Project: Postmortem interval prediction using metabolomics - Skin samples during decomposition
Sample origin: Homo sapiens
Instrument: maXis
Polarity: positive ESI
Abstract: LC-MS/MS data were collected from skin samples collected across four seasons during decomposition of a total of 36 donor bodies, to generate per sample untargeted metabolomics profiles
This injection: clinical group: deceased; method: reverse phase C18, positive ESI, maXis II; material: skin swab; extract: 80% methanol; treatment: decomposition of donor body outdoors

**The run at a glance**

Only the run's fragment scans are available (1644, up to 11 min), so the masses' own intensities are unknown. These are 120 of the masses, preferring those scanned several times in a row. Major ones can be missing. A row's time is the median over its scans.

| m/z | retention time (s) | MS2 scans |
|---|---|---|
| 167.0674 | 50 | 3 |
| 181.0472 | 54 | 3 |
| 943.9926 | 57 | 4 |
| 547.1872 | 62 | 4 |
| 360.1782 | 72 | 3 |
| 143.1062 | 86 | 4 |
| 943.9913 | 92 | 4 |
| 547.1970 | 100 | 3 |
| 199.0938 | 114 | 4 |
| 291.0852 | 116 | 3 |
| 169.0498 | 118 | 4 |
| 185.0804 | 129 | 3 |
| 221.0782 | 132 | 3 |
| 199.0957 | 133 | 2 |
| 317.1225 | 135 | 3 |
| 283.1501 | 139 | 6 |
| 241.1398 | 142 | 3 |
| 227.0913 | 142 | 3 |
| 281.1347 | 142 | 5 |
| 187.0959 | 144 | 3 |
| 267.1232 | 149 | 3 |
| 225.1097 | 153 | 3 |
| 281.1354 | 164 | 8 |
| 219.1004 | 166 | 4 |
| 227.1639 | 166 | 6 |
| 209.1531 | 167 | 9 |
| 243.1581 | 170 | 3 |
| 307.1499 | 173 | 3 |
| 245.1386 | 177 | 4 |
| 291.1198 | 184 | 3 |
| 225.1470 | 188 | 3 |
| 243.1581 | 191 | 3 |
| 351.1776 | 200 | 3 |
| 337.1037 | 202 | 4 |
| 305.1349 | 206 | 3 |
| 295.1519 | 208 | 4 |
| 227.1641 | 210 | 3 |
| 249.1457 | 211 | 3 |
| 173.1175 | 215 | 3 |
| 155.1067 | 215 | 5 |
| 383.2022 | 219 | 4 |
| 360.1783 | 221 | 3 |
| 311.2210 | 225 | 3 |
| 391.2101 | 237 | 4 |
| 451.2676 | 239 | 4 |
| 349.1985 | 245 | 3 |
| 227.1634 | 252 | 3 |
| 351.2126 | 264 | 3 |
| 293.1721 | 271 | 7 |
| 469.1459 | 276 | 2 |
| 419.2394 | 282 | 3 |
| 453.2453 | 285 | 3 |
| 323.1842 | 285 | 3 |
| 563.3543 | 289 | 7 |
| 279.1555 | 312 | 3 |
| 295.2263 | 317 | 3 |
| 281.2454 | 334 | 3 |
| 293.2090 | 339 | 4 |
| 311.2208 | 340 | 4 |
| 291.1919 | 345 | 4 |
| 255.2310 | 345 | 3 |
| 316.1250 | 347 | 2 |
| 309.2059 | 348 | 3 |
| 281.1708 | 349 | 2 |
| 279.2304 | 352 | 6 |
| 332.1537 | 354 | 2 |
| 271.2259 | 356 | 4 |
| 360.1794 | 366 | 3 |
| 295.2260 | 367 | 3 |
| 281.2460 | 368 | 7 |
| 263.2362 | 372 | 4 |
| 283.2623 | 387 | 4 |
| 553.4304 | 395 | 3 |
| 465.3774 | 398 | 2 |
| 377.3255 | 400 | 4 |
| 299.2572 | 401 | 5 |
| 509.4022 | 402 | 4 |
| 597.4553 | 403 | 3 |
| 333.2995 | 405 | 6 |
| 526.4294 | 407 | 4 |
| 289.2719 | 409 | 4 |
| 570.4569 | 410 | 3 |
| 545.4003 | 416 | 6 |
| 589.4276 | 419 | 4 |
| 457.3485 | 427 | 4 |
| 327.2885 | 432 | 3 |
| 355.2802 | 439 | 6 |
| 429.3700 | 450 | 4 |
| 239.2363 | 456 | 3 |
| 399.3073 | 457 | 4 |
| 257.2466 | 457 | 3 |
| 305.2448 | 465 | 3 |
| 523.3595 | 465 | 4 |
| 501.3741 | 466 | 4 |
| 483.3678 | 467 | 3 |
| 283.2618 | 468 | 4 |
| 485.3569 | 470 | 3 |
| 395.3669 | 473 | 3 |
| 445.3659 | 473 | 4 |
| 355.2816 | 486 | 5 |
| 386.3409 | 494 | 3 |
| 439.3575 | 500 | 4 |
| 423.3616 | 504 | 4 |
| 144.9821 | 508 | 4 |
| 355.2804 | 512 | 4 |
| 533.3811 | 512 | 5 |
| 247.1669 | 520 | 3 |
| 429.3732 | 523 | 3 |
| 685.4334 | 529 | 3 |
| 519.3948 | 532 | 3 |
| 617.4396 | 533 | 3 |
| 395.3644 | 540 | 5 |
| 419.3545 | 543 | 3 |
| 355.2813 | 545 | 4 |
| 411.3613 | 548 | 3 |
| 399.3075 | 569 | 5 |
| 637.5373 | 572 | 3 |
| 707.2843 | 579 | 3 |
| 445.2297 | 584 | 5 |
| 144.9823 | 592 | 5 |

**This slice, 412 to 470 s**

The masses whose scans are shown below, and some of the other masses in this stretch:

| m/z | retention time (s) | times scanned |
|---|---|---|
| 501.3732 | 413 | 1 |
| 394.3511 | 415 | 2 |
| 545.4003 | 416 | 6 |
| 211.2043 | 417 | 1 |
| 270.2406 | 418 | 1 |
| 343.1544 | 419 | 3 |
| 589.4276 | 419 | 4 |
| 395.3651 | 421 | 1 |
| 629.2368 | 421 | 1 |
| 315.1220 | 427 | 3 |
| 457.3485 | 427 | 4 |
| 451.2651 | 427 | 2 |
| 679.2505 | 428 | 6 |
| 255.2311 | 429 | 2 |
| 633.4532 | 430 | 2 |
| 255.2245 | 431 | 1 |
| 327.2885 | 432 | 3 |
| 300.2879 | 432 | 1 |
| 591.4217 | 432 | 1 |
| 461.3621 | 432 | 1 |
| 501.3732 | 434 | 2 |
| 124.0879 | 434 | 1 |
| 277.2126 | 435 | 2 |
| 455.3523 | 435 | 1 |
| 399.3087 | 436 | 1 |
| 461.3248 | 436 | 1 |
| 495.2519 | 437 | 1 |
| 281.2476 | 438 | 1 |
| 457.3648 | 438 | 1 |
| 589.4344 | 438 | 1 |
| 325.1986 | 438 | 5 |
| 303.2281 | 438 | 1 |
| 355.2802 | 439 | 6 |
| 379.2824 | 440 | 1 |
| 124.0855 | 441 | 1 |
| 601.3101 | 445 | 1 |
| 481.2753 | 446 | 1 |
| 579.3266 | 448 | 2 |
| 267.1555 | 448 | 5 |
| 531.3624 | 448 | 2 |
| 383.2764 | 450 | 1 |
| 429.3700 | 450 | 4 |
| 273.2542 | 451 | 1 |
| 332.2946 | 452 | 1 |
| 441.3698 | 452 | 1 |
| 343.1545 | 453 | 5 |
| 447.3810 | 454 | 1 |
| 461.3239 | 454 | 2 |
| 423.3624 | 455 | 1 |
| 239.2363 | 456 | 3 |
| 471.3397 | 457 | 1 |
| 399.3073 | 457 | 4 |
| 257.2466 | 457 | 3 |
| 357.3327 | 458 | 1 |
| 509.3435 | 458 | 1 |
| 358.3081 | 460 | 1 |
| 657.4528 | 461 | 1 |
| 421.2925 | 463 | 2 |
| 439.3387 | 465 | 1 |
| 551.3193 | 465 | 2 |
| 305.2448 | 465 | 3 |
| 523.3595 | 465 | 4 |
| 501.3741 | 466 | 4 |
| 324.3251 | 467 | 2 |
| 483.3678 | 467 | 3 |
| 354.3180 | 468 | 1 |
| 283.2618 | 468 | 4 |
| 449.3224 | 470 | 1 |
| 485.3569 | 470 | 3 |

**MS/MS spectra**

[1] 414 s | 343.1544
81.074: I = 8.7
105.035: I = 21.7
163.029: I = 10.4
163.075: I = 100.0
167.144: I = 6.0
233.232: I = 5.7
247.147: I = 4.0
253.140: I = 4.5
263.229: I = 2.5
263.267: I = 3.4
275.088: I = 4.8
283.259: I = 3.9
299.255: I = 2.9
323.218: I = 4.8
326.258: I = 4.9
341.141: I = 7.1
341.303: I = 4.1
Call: Likely Di(propylene glycol) dibenzoate, CC(COCC(C)OC(=O)c1ccccc1)OC(=O)c1ccccc1 (C20H22O5, [M+H]+). Estimated probability 0.83.
Chance of each structure for C20H22O5 [M+H]+:
  Di(propylene glycol) dibenzoate, CC(COCC(C)OC(=O)c1ccccc1)OC(=O)c1ccccc1 83%
  not listed 17%
Assigned peaks:
  163.075 = C10H11O2+ (*CC(C)OC(=O)c1ccccc1)
  105.035 = C7H5O+ benzoyl

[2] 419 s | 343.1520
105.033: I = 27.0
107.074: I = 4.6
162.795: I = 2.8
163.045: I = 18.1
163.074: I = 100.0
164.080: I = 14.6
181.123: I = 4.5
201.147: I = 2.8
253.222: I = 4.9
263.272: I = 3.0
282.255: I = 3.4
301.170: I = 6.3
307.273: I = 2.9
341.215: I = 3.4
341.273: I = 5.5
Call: Tentatively Di(propylene glycol) dibenzoate, CC(COCC(C)OC(=O)c1ccccc1)OC(=O)c1ccccc1 (C20H22O5, [M+H]+). This scan alone may not settle the call. Estimated probability 0.50.
Chance of each structure for C20H22O5 [M+H]+:
  Di(propylene glycol) dibenzoate, CC(COCC(C)OC(=O)c1ccccc1)OC(=O)c1ccccc1 50%
  3-(3-benzoyloxypropoxy)propyl benzoate, O=C(OCCCOCCCOC(=O)c1ccccc1)c1ccccc1 7%
  2-(2-benzoyloxypropoxy)propyl benzoate, CC(COC(=O)c1ccccc1)OCC(C)OC(=O)c1ccccc1 6%
  not listed 37%
Assigned peaks:
  181.123 = C11H17O2+
  163.074 = C10H11O2+
  105.033 = C7H5O+

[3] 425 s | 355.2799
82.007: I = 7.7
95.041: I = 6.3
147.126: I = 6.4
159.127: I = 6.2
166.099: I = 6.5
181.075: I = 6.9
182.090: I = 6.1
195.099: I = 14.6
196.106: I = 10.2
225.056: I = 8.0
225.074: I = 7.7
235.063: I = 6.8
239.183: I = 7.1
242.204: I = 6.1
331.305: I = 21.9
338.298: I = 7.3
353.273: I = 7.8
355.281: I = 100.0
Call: Tentative composition C21H39O4+. This scan alone may not settle the call.

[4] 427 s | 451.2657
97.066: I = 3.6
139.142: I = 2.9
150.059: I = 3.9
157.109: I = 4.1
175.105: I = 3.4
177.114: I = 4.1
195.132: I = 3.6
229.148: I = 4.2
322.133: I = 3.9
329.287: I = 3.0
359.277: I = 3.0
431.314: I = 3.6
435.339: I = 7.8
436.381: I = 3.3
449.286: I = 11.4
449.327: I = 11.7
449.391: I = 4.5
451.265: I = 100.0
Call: Ion formula C23H40NaO7+; adduct and structure open. Another ion of the same compound would help confirm this.

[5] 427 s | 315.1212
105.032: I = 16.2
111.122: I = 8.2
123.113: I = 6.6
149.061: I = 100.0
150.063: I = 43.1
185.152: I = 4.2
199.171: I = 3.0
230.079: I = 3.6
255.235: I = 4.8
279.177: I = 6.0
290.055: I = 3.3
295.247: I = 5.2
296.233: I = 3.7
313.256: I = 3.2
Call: Tentatively Diethylene glycol dibenzoate, O=C(OCCOCCOC(=O)c1ccccc1)c1ccccc1 (C18H18O5, [M+H]+). This scan alone may not settle the call. Estimated probability 0.62.
Chance of each structure for C18H18O5 [M+H]+:
  Diethylene glycol dibenzoate, O=C(OCCOCCOC(=O)c1ccccc1)c1ccccc1 62%
  not listed 38%
Assigned peaks:
  149.061 = C9H9O2+
  105.032 = C7H5O+

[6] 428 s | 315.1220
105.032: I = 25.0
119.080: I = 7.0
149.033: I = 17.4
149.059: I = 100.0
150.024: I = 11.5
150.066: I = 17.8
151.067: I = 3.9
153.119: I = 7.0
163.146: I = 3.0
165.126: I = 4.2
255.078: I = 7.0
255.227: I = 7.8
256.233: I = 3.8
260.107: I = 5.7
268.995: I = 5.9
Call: Tentatively Diethylene glycol dibenzoate, O=C(OCCOCCOC(=O)c1ccccc1)c1ccccc1 (C18H18O5, [M+H]+). This scan alone may not settle the call. Estimated probability 0.62.
Chance of each structure for C18H18O5 [M+H]+:
  Diethylene glycol dibenzoate, O=C(OCCOCCOC(=O)c1ccccc1)c1ccccc1 62%
  not listed 38%
Assigned peaks:
  149.059 = C9H9O2+
  105.032 = C7H5O+

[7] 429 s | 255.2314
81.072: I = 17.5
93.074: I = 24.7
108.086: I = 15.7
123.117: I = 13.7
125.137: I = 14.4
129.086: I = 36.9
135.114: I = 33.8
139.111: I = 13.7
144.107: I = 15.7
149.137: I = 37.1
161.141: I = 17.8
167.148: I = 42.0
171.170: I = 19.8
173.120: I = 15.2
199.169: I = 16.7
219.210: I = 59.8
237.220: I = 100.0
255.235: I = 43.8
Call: Ion C16H31O2+, likely [M+H]+ of C16H30O2; structure open. Some main peaks are unassigned, so the spectrum may be mixed.

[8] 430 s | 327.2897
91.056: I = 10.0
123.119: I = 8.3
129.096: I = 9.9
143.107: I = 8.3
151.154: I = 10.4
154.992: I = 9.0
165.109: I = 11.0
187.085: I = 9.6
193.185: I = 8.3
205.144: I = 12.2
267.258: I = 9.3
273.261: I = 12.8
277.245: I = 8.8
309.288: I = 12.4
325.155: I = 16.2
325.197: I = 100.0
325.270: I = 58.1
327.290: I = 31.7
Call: Precursor loses 3 H2O to 273.261. Small ions: 123.119 C9H15+.

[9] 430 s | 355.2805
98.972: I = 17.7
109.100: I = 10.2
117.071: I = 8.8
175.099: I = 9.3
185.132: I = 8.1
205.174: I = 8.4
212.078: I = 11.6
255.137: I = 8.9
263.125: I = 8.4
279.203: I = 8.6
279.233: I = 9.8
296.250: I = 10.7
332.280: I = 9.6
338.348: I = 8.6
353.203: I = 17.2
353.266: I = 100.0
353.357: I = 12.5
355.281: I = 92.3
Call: Tentative composition C21H39O4+. This scan alone may not settle the call.

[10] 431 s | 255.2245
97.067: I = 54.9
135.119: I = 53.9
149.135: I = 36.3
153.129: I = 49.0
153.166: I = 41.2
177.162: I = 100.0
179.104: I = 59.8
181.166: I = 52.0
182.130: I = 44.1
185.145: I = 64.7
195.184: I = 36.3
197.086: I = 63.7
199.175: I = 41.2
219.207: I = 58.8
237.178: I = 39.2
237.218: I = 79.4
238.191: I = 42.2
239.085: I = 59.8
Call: No annotation.

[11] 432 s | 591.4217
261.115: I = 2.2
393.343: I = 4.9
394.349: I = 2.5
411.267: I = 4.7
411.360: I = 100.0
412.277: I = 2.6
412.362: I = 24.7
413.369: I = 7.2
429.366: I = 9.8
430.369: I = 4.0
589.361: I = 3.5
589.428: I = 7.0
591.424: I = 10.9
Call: Ion C35H59O7+, likely [M+H]+ of C35H58O7; structure open. Estimated probability 0.91.
Chance of each structure for C35H58O7 [M+H]+:
  CCC(CCC(C)C1CCC2C3C(=O)C=C4CC(OC5OC(CO)C(O)C(O)C5O)CCC4(C)C3CCC12C)C(C)C 47%
  not listed 53%
Assigned peaks:
  591.424 = C35H59O7+ precursor
  411.360 = C29H47O+

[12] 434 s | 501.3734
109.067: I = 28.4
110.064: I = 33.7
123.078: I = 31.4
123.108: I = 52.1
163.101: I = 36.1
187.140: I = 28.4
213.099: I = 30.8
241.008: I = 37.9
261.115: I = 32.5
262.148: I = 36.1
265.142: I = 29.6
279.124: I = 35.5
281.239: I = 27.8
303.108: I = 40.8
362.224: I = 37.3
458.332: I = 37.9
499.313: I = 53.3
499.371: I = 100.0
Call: Tentative composition C26H54NaO7+. Another ion of the same compound would help confirm this.

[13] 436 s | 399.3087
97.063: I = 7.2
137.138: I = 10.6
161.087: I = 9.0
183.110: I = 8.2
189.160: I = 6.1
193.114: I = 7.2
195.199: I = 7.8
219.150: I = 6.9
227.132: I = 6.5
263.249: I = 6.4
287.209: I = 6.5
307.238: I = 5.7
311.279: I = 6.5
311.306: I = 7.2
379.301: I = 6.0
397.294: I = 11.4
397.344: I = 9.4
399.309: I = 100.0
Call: Precursor loses HF to 379.301.

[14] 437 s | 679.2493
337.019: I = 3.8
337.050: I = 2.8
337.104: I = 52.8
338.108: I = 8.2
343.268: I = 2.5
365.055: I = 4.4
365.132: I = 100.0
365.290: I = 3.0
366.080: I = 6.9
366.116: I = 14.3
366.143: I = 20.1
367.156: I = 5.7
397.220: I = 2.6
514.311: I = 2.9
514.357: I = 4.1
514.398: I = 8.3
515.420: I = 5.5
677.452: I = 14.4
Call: Unassigned.

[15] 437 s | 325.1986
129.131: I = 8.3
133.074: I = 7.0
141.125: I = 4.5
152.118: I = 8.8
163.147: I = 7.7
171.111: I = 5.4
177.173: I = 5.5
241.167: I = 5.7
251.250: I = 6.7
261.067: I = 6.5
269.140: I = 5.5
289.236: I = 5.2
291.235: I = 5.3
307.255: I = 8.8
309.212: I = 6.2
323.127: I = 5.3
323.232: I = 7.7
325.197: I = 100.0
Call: Ion formula C16H30NaO5+; adduct and structure open. Another ion of the same compound would help confirm this.

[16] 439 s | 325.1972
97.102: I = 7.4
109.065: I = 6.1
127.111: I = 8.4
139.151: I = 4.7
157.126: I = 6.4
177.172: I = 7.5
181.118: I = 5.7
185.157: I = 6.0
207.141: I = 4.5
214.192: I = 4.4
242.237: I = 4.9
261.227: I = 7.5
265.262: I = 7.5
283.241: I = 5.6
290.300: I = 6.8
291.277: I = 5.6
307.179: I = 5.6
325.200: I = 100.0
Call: Ion formula C16H30NaO5+; adduct and structure open. Another ion of the same compound would help confirm this.

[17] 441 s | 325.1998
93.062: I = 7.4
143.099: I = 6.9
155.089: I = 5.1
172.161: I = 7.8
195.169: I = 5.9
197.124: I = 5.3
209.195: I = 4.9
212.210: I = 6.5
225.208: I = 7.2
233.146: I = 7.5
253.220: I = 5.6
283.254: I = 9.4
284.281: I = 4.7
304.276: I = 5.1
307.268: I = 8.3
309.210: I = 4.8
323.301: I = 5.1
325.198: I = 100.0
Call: Ion formula C16H30NaO5+; adduct and structure open. Another ion of the same compound would help confirm this.

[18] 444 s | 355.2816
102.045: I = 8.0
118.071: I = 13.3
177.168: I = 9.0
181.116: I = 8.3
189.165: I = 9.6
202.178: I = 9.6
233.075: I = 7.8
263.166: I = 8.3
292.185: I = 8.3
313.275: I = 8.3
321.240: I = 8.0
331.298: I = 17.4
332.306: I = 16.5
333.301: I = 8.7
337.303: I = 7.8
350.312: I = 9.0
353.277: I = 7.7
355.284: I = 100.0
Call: Tentative composition C21H39O4+. This scan alone may not settle the call.

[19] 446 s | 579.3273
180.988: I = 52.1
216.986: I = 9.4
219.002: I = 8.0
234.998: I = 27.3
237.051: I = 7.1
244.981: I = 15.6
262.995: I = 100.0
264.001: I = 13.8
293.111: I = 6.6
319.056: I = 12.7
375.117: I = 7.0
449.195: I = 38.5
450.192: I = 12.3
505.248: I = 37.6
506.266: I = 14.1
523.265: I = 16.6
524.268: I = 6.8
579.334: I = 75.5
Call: Tentative composition C28H52O10P+. Estimated probability 0.67.
Assigned peaks:
  579.334 = C28H52O10P+ precursor
  523.265 = C24H44O10P+ (loss of C4H8)
  449.195 = C20H34O9P+
  237.051 = C8H14O6P+
  234.998 = C7H8O7P+
  180.988 = C4H6O6P+

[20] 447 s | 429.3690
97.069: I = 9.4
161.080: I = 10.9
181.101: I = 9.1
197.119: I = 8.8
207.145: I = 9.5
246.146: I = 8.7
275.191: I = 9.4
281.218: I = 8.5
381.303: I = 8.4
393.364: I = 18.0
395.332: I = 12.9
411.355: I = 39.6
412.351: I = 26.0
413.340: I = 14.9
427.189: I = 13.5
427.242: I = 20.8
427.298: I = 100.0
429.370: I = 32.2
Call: Tentative composition C29H49O2+. This scan alone may not settle the call. Some main peaks are unassigned, so the spectrum may be mixed.

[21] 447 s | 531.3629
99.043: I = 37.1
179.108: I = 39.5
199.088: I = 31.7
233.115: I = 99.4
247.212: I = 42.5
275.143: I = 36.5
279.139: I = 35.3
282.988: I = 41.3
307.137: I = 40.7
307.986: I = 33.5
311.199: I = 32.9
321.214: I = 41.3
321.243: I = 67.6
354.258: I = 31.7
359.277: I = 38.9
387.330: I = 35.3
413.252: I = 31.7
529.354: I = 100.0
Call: Formula candidates: C27H51N2O8+, score 0.09.

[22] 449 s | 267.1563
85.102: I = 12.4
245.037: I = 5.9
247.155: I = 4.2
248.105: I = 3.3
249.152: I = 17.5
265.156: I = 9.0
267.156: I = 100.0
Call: Tentative composition C15H23O4+. This scan alone may not settle the call.

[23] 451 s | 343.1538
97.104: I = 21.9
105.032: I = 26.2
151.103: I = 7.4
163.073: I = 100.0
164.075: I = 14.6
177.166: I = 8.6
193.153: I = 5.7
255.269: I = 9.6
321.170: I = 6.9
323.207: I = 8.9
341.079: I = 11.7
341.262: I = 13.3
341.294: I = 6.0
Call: Ion formula C20H23O5+; adduct and structure open. This scan alone may not settle the call. Some main peaks are unassigned, so the spectrum may be mixed.

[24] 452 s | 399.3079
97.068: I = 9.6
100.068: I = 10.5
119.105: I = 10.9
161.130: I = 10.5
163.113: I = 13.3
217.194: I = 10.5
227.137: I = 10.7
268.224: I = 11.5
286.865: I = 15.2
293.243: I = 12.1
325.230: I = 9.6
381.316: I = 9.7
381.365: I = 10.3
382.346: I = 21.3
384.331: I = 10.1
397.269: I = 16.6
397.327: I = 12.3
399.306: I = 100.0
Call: Tentative composition C23H43O5+. This scan alone may not settle the call.

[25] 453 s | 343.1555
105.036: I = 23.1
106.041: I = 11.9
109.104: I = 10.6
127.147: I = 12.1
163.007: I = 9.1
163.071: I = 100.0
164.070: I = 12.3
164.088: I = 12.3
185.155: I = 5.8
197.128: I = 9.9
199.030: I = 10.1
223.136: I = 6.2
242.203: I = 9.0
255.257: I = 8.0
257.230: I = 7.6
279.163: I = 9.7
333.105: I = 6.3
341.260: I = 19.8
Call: Ion formula C20H23O5+; adduct and structure open. This scan alone may not settle the call. Some main peaks are unassigned, so the spectrum may be mixed.

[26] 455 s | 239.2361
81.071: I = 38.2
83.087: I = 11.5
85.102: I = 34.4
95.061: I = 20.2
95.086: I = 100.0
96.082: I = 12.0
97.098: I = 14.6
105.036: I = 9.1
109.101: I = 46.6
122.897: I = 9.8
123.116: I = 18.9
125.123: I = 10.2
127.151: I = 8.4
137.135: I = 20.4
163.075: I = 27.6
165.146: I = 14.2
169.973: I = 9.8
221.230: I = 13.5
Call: Ion C16H31O+, likely [M+H-H2O]+ of C16H32O2; structure open. Estimated probability 0.85. Likely class: Fatty Acyls. This scan alone may not settle the call.
Chance of each structure for C16H32O2 [M+H-H2O]+:
  Palmitic acid, CCCCCCCCCCCCCCCC(=O)O 42%
  2,3-dimethyltetradecanoic acid, CCCCCCCCCCCC(C)C(C)C(=O)O 3%
  not listed 55%
Assigned peaks:
  123.116 = C9H15+
  109.101 = C8H13+
  95.086 = C7H11+
  85.102 = C6H13+
  83.087 = C6H11+
  81.071 = C6H9+

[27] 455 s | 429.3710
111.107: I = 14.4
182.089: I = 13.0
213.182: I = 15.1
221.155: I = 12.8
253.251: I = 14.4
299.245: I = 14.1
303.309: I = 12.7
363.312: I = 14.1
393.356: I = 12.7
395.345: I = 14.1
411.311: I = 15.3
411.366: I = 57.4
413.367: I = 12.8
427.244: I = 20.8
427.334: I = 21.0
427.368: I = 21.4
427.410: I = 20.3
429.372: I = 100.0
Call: Tentative composition C29H49O2+. Some main peaks are unassigned, so the spectrum may be mixed.

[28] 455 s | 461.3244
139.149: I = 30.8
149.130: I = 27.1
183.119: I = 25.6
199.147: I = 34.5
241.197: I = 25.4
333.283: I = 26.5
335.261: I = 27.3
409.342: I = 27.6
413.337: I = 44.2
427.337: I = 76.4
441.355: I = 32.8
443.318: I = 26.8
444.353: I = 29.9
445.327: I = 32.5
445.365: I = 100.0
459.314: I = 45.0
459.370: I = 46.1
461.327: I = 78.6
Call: Tentative composition C28H45O5+. This scan alone may not settle the call.

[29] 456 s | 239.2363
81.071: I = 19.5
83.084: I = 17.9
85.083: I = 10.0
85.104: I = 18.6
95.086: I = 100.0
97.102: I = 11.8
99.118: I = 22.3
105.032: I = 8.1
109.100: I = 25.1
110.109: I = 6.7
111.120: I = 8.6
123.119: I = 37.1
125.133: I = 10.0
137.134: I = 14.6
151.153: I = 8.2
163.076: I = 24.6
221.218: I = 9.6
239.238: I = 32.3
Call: Ion formula C16H31O+; adduct and structure open. Estimated probability 1.00.
Assigned peaks:
  239.238 = C16H31O+ precursor
  137.134 = C10H17+
  125.133 = C9H17+
  109.100 = C8H13+
  99.118 = C7H15+
  97.102 = C7H13+
  95.086 = C7H11+
  83.084 = C6H11+
  81.071 = C6H9+

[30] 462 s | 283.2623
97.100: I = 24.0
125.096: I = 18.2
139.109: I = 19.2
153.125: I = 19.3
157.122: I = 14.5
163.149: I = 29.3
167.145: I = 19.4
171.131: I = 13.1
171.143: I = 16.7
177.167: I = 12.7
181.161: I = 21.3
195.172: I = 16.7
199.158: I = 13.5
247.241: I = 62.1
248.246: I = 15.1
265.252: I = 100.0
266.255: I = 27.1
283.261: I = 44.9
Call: Ion formula C18H35O2+; adduct and structure open. Estimated probability 0.99.
Assigned peaks:
  283.261 = C18H35O2+ precursor
  265.252 = C18H33O+ (loss of H2O)
  247.241 = C18H31+ (loss of 2 H2O)
  167.145 = C11H19O+
  157.122 = C9H17O2+
  125.096 = C8H13O+
  97.100 = C7H13+

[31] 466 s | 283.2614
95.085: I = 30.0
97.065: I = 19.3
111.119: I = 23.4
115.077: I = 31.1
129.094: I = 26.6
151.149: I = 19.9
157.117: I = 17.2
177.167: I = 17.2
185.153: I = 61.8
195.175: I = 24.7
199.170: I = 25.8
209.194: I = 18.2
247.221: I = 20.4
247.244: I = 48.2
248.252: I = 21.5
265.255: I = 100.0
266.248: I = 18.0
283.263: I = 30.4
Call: Ion formula C18H35O2+; adduct and structure open. Estimated probability 0.99.
Assigned peaks:
  283.263 = C18H35O2+ precursor
  265.255 = C18H33O+ (loss of H2O)
  247.244 = C18H31+ (loss of 2 H2O)
  199.170 = C12H23O2+ (loss of C6H12)
  195.175 = C13H23O+ (loss of C5H12O)
  185.153 = C11H21O2+ (loss of C7H14)
  151.149 = C11H19+
  115.077 = C6H11O2+
  111.119 = C8H15+
  97.065 = C6H9O+
  95.085 = C7H11+

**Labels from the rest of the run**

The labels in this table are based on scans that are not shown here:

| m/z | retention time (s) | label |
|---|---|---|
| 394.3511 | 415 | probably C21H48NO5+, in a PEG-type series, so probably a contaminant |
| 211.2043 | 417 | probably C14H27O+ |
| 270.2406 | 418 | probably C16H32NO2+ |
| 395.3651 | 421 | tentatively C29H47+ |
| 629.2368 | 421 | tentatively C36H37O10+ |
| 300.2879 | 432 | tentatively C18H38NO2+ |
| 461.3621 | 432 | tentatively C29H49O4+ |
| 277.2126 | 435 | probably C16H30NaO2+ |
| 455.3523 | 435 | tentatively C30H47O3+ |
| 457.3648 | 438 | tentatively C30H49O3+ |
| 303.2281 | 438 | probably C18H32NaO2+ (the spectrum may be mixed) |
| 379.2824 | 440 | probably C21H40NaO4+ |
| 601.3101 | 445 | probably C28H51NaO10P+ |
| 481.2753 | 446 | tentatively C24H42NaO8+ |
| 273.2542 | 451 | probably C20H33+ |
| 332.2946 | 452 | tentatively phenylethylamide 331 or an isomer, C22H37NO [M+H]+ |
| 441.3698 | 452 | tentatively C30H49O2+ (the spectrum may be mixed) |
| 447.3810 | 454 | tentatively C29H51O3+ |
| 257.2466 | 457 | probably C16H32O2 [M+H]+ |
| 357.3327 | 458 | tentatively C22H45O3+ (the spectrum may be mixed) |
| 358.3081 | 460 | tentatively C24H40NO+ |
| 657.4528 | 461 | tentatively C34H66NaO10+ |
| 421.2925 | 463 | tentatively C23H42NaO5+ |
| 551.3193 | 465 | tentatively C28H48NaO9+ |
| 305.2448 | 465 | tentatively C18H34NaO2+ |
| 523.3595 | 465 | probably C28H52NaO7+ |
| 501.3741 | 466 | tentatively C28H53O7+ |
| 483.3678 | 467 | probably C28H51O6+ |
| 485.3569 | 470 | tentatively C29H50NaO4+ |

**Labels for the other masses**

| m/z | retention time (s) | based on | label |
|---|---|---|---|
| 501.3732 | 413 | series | likely a PEG-type polymer or detergent, one of a series with steps of C2H4O |
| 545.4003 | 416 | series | likely a PEG-type polymer or detergent, one of a series with steps of C2H4O |
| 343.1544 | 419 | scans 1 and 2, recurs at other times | likely Di(propylene glycol) dibenzoate, C20H22O5 [M+H]+, usually a lab contaminant (perhaps background, or a peak's tail) |
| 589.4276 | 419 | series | likely a PEG-type polymer or detergent, one of a series with steps of C2H4O |
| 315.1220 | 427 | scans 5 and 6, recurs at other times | tentatively Diethylene glycol dibenzoate, C18H18O5 [M+H]+, usually a lab contaminant (perhaps background, or a peak's tail) |
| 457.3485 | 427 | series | likely a PEG-type polymer or detergent, one of a series with steps of C2H4O |
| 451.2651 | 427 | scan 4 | probably C23H40NaO7+ |
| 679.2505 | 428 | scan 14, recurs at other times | no label (perhaps background, or a peak's tail) |
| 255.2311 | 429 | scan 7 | probably C16H30O2 [M+H]+ (the spectrum may be mixed) |
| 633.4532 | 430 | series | likely a PEG-type polymer or detergent, one of a series with steps of C2H4O |
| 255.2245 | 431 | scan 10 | no label |
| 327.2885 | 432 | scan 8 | no label |
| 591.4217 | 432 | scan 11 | probably C35H58O7 [M+H]+ |
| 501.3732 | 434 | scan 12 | tentatively C26H54NaO7+, in a PEG-type series, so probably a contaminant |
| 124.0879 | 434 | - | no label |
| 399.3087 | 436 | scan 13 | no label |
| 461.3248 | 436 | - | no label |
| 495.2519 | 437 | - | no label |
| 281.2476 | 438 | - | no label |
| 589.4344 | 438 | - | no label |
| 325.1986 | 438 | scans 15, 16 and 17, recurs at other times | probably C16H30NaO5+ (perhaps background, or a peak's tail) |
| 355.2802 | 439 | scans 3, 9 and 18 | tentatively C21H39O4+ |
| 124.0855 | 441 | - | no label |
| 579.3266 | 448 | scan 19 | tentatively C28H52O10P+ |
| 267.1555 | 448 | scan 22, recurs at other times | tentatively C15H23O4+ (perhaps background, or a peak's tail) |
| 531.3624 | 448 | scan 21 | no label |
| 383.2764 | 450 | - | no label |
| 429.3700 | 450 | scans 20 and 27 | tentatively C29H49O2+ (the spectrum may be mixed) |
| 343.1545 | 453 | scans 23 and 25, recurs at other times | probably C20H23O5+ (the spectrum may be mixed) (perhaps background, or a peak's tail) |
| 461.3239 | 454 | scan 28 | tentatively C28H45O5+ |
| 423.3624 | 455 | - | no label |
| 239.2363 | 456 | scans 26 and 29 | probably C16H32O2 [M+H-H2O]+ |
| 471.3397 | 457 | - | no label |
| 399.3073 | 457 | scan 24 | tentatively C23H43O5+ |
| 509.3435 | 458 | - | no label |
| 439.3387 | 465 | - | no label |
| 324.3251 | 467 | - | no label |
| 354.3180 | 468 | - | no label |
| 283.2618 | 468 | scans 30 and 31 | C18H35O2+ |
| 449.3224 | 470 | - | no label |